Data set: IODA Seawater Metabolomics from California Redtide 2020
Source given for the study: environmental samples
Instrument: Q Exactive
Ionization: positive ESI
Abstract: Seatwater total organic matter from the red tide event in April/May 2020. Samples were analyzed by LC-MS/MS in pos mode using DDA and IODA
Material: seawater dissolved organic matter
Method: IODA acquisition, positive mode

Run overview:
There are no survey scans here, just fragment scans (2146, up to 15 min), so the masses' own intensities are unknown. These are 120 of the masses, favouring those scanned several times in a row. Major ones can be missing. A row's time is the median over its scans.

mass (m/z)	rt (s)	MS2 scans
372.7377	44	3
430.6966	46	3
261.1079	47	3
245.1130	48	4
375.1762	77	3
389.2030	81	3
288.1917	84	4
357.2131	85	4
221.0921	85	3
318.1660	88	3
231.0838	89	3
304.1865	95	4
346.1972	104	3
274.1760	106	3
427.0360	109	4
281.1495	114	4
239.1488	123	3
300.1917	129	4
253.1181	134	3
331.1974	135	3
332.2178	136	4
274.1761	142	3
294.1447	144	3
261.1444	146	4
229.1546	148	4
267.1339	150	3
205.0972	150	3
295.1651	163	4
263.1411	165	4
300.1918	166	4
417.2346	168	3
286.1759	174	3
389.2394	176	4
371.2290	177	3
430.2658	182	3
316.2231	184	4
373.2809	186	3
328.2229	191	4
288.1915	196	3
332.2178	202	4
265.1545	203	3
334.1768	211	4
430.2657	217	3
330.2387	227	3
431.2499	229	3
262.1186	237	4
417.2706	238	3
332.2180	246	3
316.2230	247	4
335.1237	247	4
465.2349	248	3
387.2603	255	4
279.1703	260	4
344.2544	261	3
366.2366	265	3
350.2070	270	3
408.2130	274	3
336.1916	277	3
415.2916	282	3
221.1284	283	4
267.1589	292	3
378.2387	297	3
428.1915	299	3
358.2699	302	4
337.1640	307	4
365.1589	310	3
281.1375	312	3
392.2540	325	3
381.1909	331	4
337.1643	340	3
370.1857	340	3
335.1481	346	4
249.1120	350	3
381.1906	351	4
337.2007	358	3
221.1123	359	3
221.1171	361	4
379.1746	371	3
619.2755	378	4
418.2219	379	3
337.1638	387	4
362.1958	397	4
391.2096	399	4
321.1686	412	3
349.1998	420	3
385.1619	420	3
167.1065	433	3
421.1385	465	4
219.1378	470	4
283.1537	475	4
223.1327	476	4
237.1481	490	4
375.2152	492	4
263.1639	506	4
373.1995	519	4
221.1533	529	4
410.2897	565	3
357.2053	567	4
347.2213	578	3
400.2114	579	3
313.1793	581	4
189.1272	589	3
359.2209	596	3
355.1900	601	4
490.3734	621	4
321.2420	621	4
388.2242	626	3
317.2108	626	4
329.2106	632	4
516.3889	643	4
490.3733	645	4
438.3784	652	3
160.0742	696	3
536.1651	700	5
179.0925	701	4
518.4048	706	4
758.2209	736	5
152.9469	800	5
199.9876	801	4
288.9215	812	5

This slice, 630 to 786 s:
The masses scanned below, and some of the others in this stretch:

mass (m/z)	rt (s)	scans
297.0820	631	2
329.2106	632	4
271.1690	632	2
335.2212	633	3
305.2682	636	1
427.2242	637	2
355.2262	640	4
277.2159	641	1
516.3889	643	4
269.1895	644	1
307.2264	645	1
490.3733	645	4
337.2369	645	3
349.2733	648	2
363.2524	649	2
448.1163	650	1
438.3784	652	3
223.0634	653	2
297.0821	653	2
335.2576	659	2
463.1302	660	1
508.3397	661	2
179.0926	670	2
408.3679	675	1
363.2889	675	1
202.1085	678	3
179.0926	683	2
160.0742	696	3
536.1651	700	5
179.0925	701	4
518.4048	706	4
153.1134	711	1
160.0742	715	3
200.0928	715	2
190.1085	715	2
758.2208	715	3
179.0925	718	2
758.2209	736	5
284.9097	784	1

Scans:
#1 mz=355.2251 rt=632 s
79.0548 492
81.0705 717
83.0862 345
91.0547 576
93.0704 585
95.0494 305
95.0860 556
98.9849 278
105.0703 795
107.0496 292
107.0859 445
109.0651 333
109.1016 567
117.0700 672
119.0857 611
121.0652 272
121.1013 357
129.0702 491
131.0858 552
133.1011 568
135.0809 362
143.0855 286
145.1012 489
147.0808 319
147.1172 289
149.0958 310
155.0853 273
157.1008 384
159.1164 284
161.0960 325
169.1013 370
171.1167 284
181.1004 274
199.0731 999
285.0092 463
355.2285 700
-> By mass alone: 171.1167 C13H15+, 169.1013 C13H13+, 159.1164 C12H15+, 157.1008 C12H13+, 155.0853 C12H11+, 147.1172 C11H15+, 145.1012 C11H13+, 143.0855 C11H11+, 135.0809 C9H11O+, 133.1011 C10H13+, 131.0858 C10H11+, 129.0702 C10H9+, 121.1013 C9H13+, 121.0652 C8H9O+, 119.0857 C9H11+, 117.0700 C9H9+, 109.1016 C8H13+, 109.0651 C7H9O+, 107.0859 C8H11+, 107.0496 C7H7O+, 105.0703 C8H9+, 95.0860 C7H11+, 95.0494 C6H7O+, 93.0704 C7H9+, 91.0547 C7H7+, 83.0862 C6H11+, 81.0705 C6H9+, 79.0548 C6H7+. Possible markers: 91.0547 (benzyl or tropylium). Candidate ion formulas, none certain: C21H32NaO3+, score 0.17.

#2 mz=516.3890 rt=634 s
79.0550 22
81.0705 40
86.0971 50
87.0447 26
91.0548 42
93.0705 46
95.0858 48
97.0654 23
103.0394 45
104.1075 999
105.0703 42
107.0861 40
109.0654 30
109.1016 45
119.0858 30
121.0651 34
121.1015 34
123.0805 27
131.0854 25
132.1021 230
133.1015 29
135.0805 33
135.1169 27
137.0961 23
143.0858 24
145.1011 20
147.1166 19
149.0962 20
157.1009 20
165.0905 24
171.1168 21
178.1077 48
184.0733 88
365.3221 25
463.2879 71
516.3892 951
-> [M+H]+ of C28H53NO7; a weak lead is LDGCC 18:1, CCCCCCCCC=CCCCCCCCC(=O)OCC(O)COC(OCC[N+](C)(C)C)C(=O)[O-] or something close to it. A better scan would help confirm this. Confidence 0.57.
Fragment ions:
  m/z 516.3892 C28H54NO7+ precursor
  m/z 178.1077 C7H16NO4+
  m/z 132.1021 C6H14NO2+
  m/z 109.1016 C8H13+
  m/z 105.0703 C8H9+
  m/z 104.1075 C5H14NO+
  m/z 103.0394 C4H7O3+
  m/z 95.0858 C7H11+
  m/z 93.0705 C7H9+
  m/z 91.0548 C7H7+
  m/z 86.0971 C5H12N+
  m/z 81.0705 C6H9+

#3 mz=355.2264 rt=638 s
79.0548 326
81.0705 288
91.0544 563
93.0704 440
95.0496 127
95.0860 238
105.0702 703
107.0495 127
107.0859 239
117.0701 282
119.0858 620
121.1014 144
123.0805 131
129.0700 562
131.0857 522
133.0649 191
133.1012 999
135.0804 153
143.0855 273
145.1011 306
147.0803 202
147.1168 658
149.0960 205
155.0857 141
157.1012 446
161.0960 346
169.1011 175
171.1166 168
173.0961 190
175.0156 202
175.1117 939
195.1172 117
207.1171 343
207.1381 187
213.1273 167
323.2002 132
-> Composition C23H31O3+; not identified further. Confidence 1.00.
Fragment ions:
  m/z 323.2002 C22H27O2+ (loss of CH4O)
  m/z 213.1273 C15H17O+ (loss of C8H14O2)
  m/z 207.1381 C13H19O2+ (loss of C10H12O)
  m/z 207.1171 C16H15+ (loss of C7H16O3)
  m/z 195.1172 C15H15+ (loss of C8H16O3)
  m/z 175.1117 C12H15O+ (loss of C11H16O2)
  m/z 173.0961 C12H13O+ (loss of C11H18O2)
  m/z 171.1166 C13H15+ (loss of C10H16O3)
  m/z 169.1011 C13H13+ (loss of C10H18O3)
  m/z 161.0960 C11H13O+ (loss of C12H18O2)
  m/z 157.1012 C12H13+ (loss of C11H18O3)
  m/z 155.0857 C12H11+
  m/z 149.0960 C10H13O+
  m/z 147.1168 C11H15+
  m/z 147.0803 C10H11O+
  m/z 145.1011 C11H13+
  m/z 143.0855 C11H11+
  m/z 135.0804 C9H11O+
  m/z 133.1012 C10H13+
  m/z 133.0649 C9H9O+
  m/z 131.0857 C10H11+
  m/z 129.0700 C10H9+
  m/z 123.0805 C8H11O+
  m/z 121.1014 C9H13+
  m/z 119.0858 C9H11+
  m/z 117.0701 C9H9+
  m/z 107.0859 C8H11+
  m/z 107.0495 C7H7O+
  m/z 105.0702 C8H9+
  m/z 95.0860 C7H11+
  m/z 95.0496 C6H7O+
  m/z 93.0704 C7H9+
  m/z 91.0544 C7H7+
  m/z 81.0705 C6H9+
  m/z 79.0548 C6H7+

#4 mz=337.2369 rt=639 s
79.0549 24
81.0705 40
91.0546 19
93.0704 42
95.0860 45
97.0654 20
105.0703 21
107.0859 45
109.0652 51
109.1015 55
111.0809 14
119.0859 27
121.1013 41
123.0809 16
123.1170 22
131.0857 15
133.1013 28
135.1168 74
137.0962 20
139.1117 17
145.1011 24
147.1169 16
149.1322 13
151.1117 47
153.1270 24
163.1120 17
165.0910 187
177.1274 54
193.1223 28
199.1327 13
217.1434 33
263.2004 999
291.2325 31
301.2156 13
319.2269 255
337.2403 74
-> Composition C20H33O4+; not identified further. Confidence 1.00.
Fragment ions:
  m/z 337.2403 C20H33O4+ precursor
  m/z 319.2269 C20H31O3+ (loss of H2O)
  m/z 263.2004 C17H27O2+ (loss of C3H6O2)
  m/z 177.1274 C12H17O+ (loss of C8H16O3)
  m/z 165.0910 C10H13O2+ (loss of C10H20O2)
  m/z 151.1117 C10H15O+ (loss of C10H18O3)
  m/z 135.1168 C10H15+
  m/z 121.1013 C9H13+
  m/z 109.1015 C8H13+
  m/z 109.0652 C7H9O+
  m/z 107.0859 C8H11+
  m/z 95.0860 C7H11+
  m/z 93.0704 C7H9+
  m/z 81.0705 C6H9+

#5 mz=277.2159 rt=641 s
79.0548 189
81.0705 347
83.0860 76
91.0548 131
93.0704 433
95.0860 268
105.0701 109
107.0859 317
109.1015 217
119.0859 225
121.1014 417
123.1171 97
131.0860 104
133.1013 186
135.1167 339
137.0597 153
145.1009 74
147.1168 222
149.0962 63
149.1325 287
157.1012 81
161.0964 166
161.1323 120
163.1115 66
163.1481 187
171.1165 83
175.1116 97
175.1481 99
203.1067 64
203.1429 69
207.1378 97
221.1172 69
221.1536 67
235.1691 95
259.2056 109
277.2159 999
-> Composition C18H29O2+; not identified further. Confidence 1.00.
Fragment ions:
  m/z 277.2159 C18H29O2+ precursor
  m/z 259.2056 C18H27O+ (loss of H2O)
  m/z 235.1691 C15H23O2+ (loss of C3H6)
  m/z 221.1536 C14H21O2+ (loss of C4H8)
  m/z 207.1378 C13H19O2+ (loss of C5H10)
  m/z 203.1429 C14H19O+ (loss of C4H10O)
  m/z 175.1481 C13H19+ (loss of C5H10O2)
  m/z 175.1116 C12H15O+ (loss of C6H14O)
  m/z 163.1481 C12H19+ (loss of C6H10O2)
  m/z 163.1115 C11H15O+ (loss of C7H14O)
  m/z 161.1323 C12H17+ (loss of C6H12O2)
  m/z 161.0964 C11H13O+ (loss of C7H16O)
  m/z 149.1325 C11H17+ (loss of C7H12O2)
  m/z 149.0962 C10H13O+ (loss of C8H16O)
  m/z 147.1168 C11H15+ (loss of C7H14O2)
  m/z 145.1009 C11H13+ (loss of C7H16O2)
  m/z 137.0597 C8H9O2+ (loss of C10H20)
  m/z 135.1167 C10H15+ (loss of C8H14O2)
  m/z 133.1013 C10H13+ (loss of C8H16O2)
  m/z 131.0860 C10H11+ (loss of C8H18O2)
  m/z 123.1171 C9H15+ (loss of C9H14O2)
  m/z 121.1014 C9H13+ (loss of C9H16O2)
  m/z 119.0859 C9H11+ (loss of C9H18O2)
  m/z 109.1015 C8H13+ (loss of C10H16O2)
  m/z 107.0859 C8H11+ (loss of C10H18O2)
  m/z 105.0701 C8H9+ (loss of C10H20O2)
  m/z 95.0860 C7H11+ (loss of C11H18O2)
  m/z 93.0704 C7H9+ (loss of C11H20O2)
  m/z 91.0548 C7H7+ (loss of C11H22O2)
  m/z 83.0860 C6H11+ (loss of C12H18O2)
  m/z 81.0705 C6H9+ (loss of C12H20O2)
  m/z 79.0548 C6H7+ (loss of C12H22O2)

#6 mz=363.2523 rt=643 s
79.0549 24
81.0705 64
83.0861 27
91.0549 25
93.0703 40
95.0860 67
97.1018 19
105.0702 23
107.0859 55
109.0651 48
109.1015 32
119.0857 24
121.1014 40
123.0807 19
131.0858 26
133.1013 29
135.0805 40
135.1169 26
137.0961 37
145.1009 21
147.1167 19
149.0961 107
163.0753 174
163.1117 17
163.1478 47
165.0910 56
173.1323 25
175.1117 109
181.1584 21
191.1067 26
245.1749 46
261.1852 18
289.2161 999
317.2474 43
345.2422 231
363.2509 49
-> Composition C22H35O4+; not identified further. Confidence 0.99.
Fragment ions:
  m/z 363.2509 C22H35O4+ precursor
  m/z 345.2422 C22H33O3+ (loss of H2O)
  m/z 317.2474 C21H33O2+ (loss of CH2O2)
  m/z 289.2161 C19H29O2+ (loss of C3H6O2)
  m/z 245.1749 C13H25O4+ (loss of C9H10)
  m/z 175.1117 C12H15O+ (loss of C10H20O3)
  m/z 165.0910 C10H13O2+ (loss of C12H22O2)
  m/z 163.1478 C12H19+
  m/z 163.0753 C10H11O2+
  m/z 149.0961 C10H13O+
  m/z 135.0805 C9H11O+
  m/z 121.1014 C9H13+
  m/z 109.0651 C7H9O+
  m/z 107.0859 C8H11+
  m/z 95.0860 C7H11+
  m/z 93.0703 C7H9+
  m/z 81.0705 C6H9+

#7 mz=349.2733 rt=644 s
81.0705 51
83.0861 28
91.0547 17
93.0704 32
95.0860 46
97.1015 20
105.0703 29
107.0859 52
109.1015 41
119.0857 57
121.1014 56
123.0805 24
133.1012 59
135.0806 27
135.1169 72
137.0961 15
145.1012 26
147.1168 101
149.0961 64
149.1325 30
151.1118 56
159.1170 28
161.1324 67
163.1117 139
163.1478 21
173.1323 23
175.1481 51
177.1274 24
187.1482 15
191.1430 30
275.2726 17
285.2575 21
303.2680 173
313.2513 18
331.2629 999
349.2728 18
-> Composition C22H37O3+; not identified further. Confidence 1.00.
Candidates for C22H36O3 [M+H]+, with the chance of each:
  CC=Cc1oc(CCCCCCCCCCCCC(=O)O)c(C)c1C (in silico) 0.06
  CCCC=Cc1oc(CCCCCCCCCCC(=O)O)c(C)c1C 0.06
  not listed 0.88
Fragment ions:
  m/z 349.2728 C22H37O3+ precursor
  m/z 331.2629 C22H35O2+ (loss of H2O)
  m/z 303.2680 C21H35O+ (loss of CH2O2)
  m/z 175.1481 C13H19+ (loss of C9H18O3)
  m/z 163.1117 C11H15O+ (loss of C11H22O2)
  m/z 161.1324 C12H17+ (loss of C10H20O3)
  m/z 151.1118 C10H15O+ (loss of C12H22O2)
  m/z 149.0961 C10H13O+
  m/z 147.1168 C11H15+
  m/z 135.1169 C10H15+
  m/z 133.1012 C10H13+
  m/z 121.1014 C9H13+
  m/z 119.0857 C9H11+
  m/z 109.1015 C8H13+
  m/z 107.0859 C8H11+
  m/z 95.0860 C7H11+
  m/z 81.0705 C6H9+

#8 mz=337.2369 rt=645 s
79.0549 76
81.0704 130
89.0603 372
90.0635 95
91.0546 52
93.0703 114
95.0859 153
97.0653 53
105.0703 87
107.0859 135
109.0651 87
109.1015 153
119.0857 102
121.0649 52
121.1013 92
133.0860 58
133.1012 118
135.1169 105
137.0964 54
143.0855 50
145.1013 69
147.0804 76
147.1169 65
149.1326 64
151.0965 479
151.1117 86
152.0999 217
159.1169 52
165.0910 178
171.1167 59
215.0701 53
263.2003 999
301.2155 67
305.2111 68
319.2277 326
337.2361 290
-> Composition C20H33O4+; not identified further. Confidence 1.00.
Fragment ions:
  m/z 337.2361 C20H33O4+ precursor
  m/z 319.2277 C20H31O3+ (loss of H2O)
  m/z 305.2111 C19H29O3+ (loss of CH4O)
  m/z 301.2155 C20H29O2+ (loss of 2 H2O)
  m/z 263.2003 C17H27O2+ (loss of C3H6O2)
  m/z 171.1167 C13H15+
  m/z 165.0910 C10H13O2+ (loss of C10H20O2)
  m/z 159.1169 C12H15+ (loss of C8H18O4)
  m/z 151.1117 C10H15O+ (loss of C10H18O3)
  m/z 151.0965 C6H15O4+ (loss of C14H18)
  m/z 149.1326 C11H17+ (loss of C9H16O4)
  m/z 147.1169 C11H15+ (loss of C9H18O4)
  m/z 147.0804 C10H11O+ (loss of C10H22O3)
  m/z 145.1013 C11H13+ (loss of C9H20O4)
  m/z 143.0855 C11H11+
  m/z 137.0964 C9H13O+
  m/z 135.1169 C10H15+
  m/z 133.1012 C10H13+
  m/z 121.1013 C9H13+
  m/z 121.0649 C8H9O+
  m/z 119.0857 C9H11+
  m/z 109.1015 C8H13+
  m/z 109.0651 C7H9O+
  m/z 107.0859 C8H11+
  m/z 105.0703 C8H9+
  m/z 97.0653 C6H9O+
  m/z 95.0859 C7H11+
  m/z 93.0703 C7H9+
  m/z 91.0546 C7H7+
  m/z 81.0704 C6H9+
  m/z 79.0549 C6H7+

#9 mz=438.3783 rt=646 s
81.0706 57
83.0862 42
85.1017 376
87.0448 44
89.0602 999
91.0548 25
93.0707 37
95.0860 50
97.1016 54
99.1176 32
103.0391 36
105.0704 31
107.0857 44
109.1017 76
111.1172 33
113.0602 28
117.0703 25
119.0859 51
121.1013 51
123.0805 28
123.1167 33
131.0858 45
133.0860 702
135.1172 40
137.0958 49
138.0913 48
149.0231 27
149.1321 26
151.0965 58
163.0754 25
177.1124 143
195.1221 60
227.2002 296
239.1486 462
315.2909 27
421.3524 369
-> Ion C23H52NO6+, likely [M+NH4]+ of C23H48O6; structure open. Confidence 0.95. Likely class: Organooxygen compounds.
Fragment ions:
  m/z 421.3524 C23H49O6+ (loss of NH3)
  m/z 239.1486 C10H23O6+ (loss of C13H29N)
  m/z 227.2002 C14H27O2+
  m/z 195.1221 C8H19O5+
  m/z 151.0965 C6H15O4+
  m/z 137.0958 C9H13O+
  m/z 135.1172 C10H15+
  m/z 131.0858 C10H11+
  m/z 121.1013 C9H13+
  m/z 119.0859 C9H11+
  m/z 109.1017 C8H13+
  m/z 107.0857 C8H11+
  m/z 97.1016 C7H13+
  m/z 95.0860 C7H11+
  m/z 87.0448 C4H7O2+
  m/z 85.1017 C6H13+
  m/z 83.0862 C6H11+
  m/z 81.0706 C6H9+

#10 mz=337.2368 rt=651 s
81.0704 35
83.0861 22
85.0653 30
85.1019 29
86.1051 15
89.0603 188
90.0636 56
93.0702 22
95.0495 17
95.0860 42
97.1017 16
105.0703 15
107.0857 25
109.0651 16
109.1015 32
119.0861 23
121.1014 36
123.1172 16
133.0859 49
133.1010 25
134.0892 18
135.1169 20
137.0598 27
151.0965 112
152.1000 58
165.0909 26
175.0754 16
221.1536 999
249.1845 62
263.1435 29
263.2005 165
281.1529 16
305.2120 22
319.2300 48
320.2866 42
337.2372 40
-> Composition C20H33O4+; not identified further. Confidence 0.99.
Fragment ions:
  m/z 337.2372 C20H33O4+ precursor
  m/z 263.2005 C17H27O2+ (loss of C3H6O2)
  m/z 249.1845 C16H25O2+ (loss of C4H8O2)
  m/z 221.1536 C14H21O2+ (loss of C6H12O2)
  m/z 151.0965 C6H15O4+ (loss of C14H18)
  m/z 95.0860 C7H11+

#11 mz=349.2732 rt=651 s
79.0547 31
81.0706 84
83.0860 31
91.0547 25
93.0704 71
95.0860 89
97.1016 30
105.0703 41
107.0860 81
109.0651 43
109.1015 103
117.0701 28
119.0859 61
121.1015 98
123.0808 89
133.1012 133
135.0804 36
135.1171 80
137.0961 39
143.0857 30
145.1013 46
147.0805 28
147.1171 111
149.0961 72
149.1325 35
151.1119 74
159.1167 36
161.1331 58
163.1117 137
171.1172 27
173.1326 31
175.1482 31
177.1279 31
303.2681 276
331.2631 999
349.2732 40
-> Composition C22H37O3+; not identified further. Confidence 1.00.
Candidates for C22H36O3 [M+H]+, with the chance of each:
  CC=Cc1oc(CCCCCCCCCCCCC(=O)O)c(C)c1C (in silico) 0.06
  CCCC=Cc1oc(CCCCCCCCCCC(=O)O)c(C)c1C 0.06
  not listed 0.88
Fragment ions:
  m/z 349.2732 C22H37O3+ precursor
  m/z 331.2631 C22H35O2+ (loss of H2O)
  m/z 303.2681 C21H35O+ (loss of CH2O2)
  m/z 163.1117 C11H15O+ (loss of C11H22O2)
  m/z 161.1331 C12H17+ (loss of C10H20O3)
  m/z 151.1119 C10H15O+ (loss of C12H22O2)
  m/z 149.0961 C10H13O+
  m/z 147.1171 C11H15+
  m/z 145.1013 C11H13+
  m/z 135.1171 C10H15+
  m/z 133.1012 C10H13+
  m/z 123.0808 C8H11O+
  m/z 121.1015 C9H13+
  m/z 119.0859 C9H11+
  m/z 109.1015 C8H13+
  m/z 109.0651 C7H9O+
  m/z 107.0860 C8H11+
  m/z 105.0703 C8H9+
  m/z 95.0860 C7H11+
  m/z 93.0704 C7H9+
  m/z 81.0706 C6H9+

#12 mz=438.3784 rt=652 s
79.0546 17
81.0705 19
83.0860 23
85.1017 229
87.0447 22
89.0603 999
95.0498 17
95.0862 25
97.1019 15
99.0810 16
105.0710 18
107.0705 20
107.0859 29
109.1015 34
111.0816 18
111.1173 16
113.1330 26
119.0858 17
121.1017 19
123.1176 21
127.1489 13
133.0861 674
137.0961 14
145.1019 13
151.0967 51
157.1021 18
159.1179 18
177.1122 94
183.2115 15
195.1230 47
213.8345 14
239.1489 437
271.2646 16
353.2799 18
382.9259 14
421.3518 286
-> Ion C23H52NO6+, likely [M+NH4]+ of C23H48O6; structure open. Confidence 0.98. Likely class: Organooxygen compounds.
Fragment ions:
  m/z 421.3518 C23H49O6+ (loss of NH3)
  m/z 239.1489 C10H23O6+ (loss of C13H29N)
  m/z 195.1230 C8H19O5+
  m/z 151.0967 C6H15O4+
  m/z 85.1017 C6H13+

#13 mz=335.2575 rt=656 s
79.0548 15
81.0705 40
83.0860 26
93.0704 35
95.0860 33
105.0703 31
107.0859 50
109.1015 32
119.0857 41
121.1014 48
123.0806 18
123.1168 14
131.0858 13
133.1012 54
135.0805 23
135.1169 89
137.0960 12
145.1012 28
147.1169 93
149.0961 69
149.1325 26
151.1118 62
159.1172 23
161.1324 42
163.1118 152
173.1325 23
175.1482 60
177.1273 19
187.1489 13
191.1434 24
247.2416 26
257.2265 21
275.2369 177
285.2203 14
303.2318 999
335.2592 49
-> Ion C21H35O3+, likely [M+H]+ of C21H34O3; structure open. Confidence 0.90.
Fragment ions:
  m/z 335.2592 C21H35O3+ precursor
  m/z 303.2318 C20H31O2+ (loss of CH4O)
  m/z 275.2369 C19H31O+ (loss of C2H4O2)
  m/z 175.1482 C13H19+ (loss of C8H16O3)
  m/z 163.1118 C11H15O+ (loss of C10H20O2)
  m/z 161.1324 C12H17+ (loss of C9H18O3)
  m/z 151.1118 C10H15O+ (loss of C11H20O2)
  m/z 149.0961 C10H13O+ (loss of C11H22O2)
  m/z 147.1169 C11H15+ (loss of C10H20O3)
  m/z 135.1169 C10H15+
  m/z 133.1012 C10H13+
  m/z 121.1014 C9H13+
  m/z 119.0857 C9H11+
  m/z 107.0859 C8H11+
  m/z 81.0705 C6H9+

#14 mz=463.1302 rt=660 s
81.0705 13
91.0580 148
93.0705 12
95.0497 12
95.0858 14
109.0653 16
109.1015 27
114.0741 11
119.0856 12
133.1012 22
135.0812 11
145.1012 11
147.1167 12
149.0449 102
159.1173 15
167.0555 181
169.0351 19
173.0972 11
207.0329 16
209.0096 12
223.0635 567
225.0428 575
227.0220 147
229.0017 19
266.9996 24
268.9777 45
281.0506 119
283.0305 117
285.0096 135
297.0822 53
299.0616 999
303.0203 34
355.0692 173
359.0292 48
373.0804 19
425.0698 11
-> [M+H-2H2O]+ of C23H25F3N2O5S; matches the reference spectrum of CC1CN(c2ccc(OC(F)(F)F)cc2)CC(C)N1S(=O)(=O)c1cccc2c1CC(C(=O)O)C2. No standard was run, so an isomer is possible.
Fragment ions:
  m/z 373.0804 C19H12F3N2O3+ (loss of C4H10S)
  m/z 359.0292 C17H9F2N2O3S+ (loss of C6H13F)
  m/z 355.0692 C19H10F3N2O2+
  m/z 303.0203 C15H6F3N2S+ (loss of C8H16O3)
  m/z 299.0616 C16H13NO3S+•
  m/z 297.0822 C20H10FN2+
  m/z 281.0506 C16H11NO2S+•
  m/z 91.0580 C4H11S+

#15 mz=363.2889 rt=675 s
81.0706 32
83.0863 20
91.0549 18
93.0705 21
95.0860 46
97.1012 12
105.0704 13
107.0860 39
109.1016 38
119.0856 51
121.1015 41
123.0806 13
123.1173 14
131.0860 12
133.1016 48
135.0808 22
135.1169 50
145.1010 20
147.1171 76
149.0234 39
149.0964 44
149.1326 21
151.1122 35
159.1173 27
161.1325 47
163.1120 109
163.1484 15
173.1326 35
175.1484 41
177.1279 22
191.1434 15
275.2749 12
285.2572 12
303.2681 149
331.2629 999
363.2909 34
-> Composition C23H39O3+; not identified further. Confidence 1.00.
Fragment ions:
  m/z 363.2909 C23H39O3+ precursor
  m/z 331.2629 C22H35O2+ (loss of CH4O)
  m/z 303.2681 C21H35O+ (loss of C2H4O2)
  m/z 175.1484 C13H19+ (loss of C10H20O3)
  m/z 163.1120 C11H15O+
  m/z 161.1325 C12H17+
  m/z 149.0964 C10H13O+
  m/z 147.1171 C11H15+
  m/z 135.1169 C10H15+
  m/z 133.1016 C10H13+
  m/z 121.1015 C9H13+
  m/z 119.0856 C9H11+
  m/z 95.0860 C7H11+

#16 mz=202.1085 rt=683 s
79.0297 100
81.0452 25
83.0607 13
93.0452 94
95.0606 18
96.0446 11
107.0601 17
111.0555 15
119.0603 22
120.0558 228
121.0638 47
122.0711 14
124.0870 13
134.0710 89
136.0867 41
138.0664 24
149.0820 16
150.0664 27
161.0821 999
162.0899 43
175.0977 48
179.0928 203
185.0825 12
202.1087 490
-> Composition C10H12N5+; not identified further. Confidence 0.99.
Fragment ions:
  m/z 202.1087 C10H12N5+ precursor
  m/z 175.0977 C9H11N4+ (loss of HCN)
  m/z 161.0821 C8H9N4+ (loss of C2H3N)
  m/z 136.0867 C7H10N3+ (loss of C3H2N2)
  m/z 134.0710 C7H8N3+ (loss of C3H4N2)
  m/z 120.0558 C6H6N3+ (loss of C4H6N2)
  m/z 93.0452 C5H5N2+ (loss of C5H7N3)
  m/z 79.0297 C4H3N2+ (loss of C6H9N3)

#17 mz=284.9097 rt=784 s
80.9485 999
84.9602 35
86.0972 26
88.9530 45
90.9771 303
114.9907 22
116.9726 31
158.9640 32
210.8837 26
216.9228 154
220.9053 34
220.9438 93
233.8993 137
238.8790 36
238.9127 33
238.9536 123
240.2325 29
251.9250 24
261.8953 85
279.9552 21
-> Likely inorganic or metal-containing ion. Confidence 0.80.

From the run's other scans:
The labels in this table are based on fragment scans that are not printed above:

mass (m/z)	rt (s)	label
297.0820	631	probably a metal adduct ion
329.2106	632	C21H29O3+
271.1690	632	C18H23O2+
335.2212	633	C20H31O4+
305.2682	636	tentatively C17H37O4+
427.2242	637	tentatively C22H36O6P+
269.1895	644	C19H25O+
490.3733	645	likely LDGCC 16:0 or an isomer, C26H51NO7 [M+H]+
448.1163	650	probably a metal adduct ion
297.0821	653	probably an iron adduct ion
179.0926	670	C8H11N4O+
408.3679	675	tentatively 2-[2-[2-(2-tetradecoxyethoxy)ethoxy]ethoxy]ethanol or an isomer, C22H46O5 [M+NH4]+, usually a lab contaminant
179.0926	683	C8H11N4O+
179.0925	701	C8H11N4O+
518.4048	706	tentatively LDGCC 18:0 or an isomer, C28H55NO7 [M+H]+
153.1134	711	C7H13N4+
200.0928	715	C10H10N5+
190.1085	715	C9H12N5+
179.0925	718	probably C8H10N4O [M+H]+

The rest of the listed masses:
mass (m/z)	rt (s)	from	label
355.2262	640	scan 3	C23H31O3+
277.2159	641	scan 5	C18H29O2+
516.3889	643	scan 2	tentatively LDGCC 18:1 or an isomer, C28H53NO7 [M+H]+
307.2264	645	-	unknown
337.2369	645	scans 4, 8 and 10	C20H33O4+
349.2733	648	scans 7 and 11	C22H37O3+
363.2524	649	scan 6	C22H35O4+
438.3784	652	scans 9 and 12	probably C23H48O6 [M+NH4]+
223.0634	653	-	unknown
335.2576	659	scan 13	probably C21H34O3 [M+H]+
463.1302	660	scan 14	putatively CC1CN(c2ccc(OC(F)(F)F)cc2)CC(C)N1S(=O)(=O)c1cccc2c1CC(C(=O)O)C2, C23H25F3N2O5S [M+H-2H2O]+
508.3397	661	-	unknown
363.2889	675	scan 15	C23H39O3+
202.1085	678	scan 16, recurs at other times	C10H12N5+ (perhaps background, or a peak's tail)
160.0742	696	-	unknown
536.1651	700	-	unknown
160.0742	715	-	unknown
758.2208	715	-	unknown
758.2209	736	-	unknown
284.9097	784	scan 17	probably an inorganic or metal-containing ion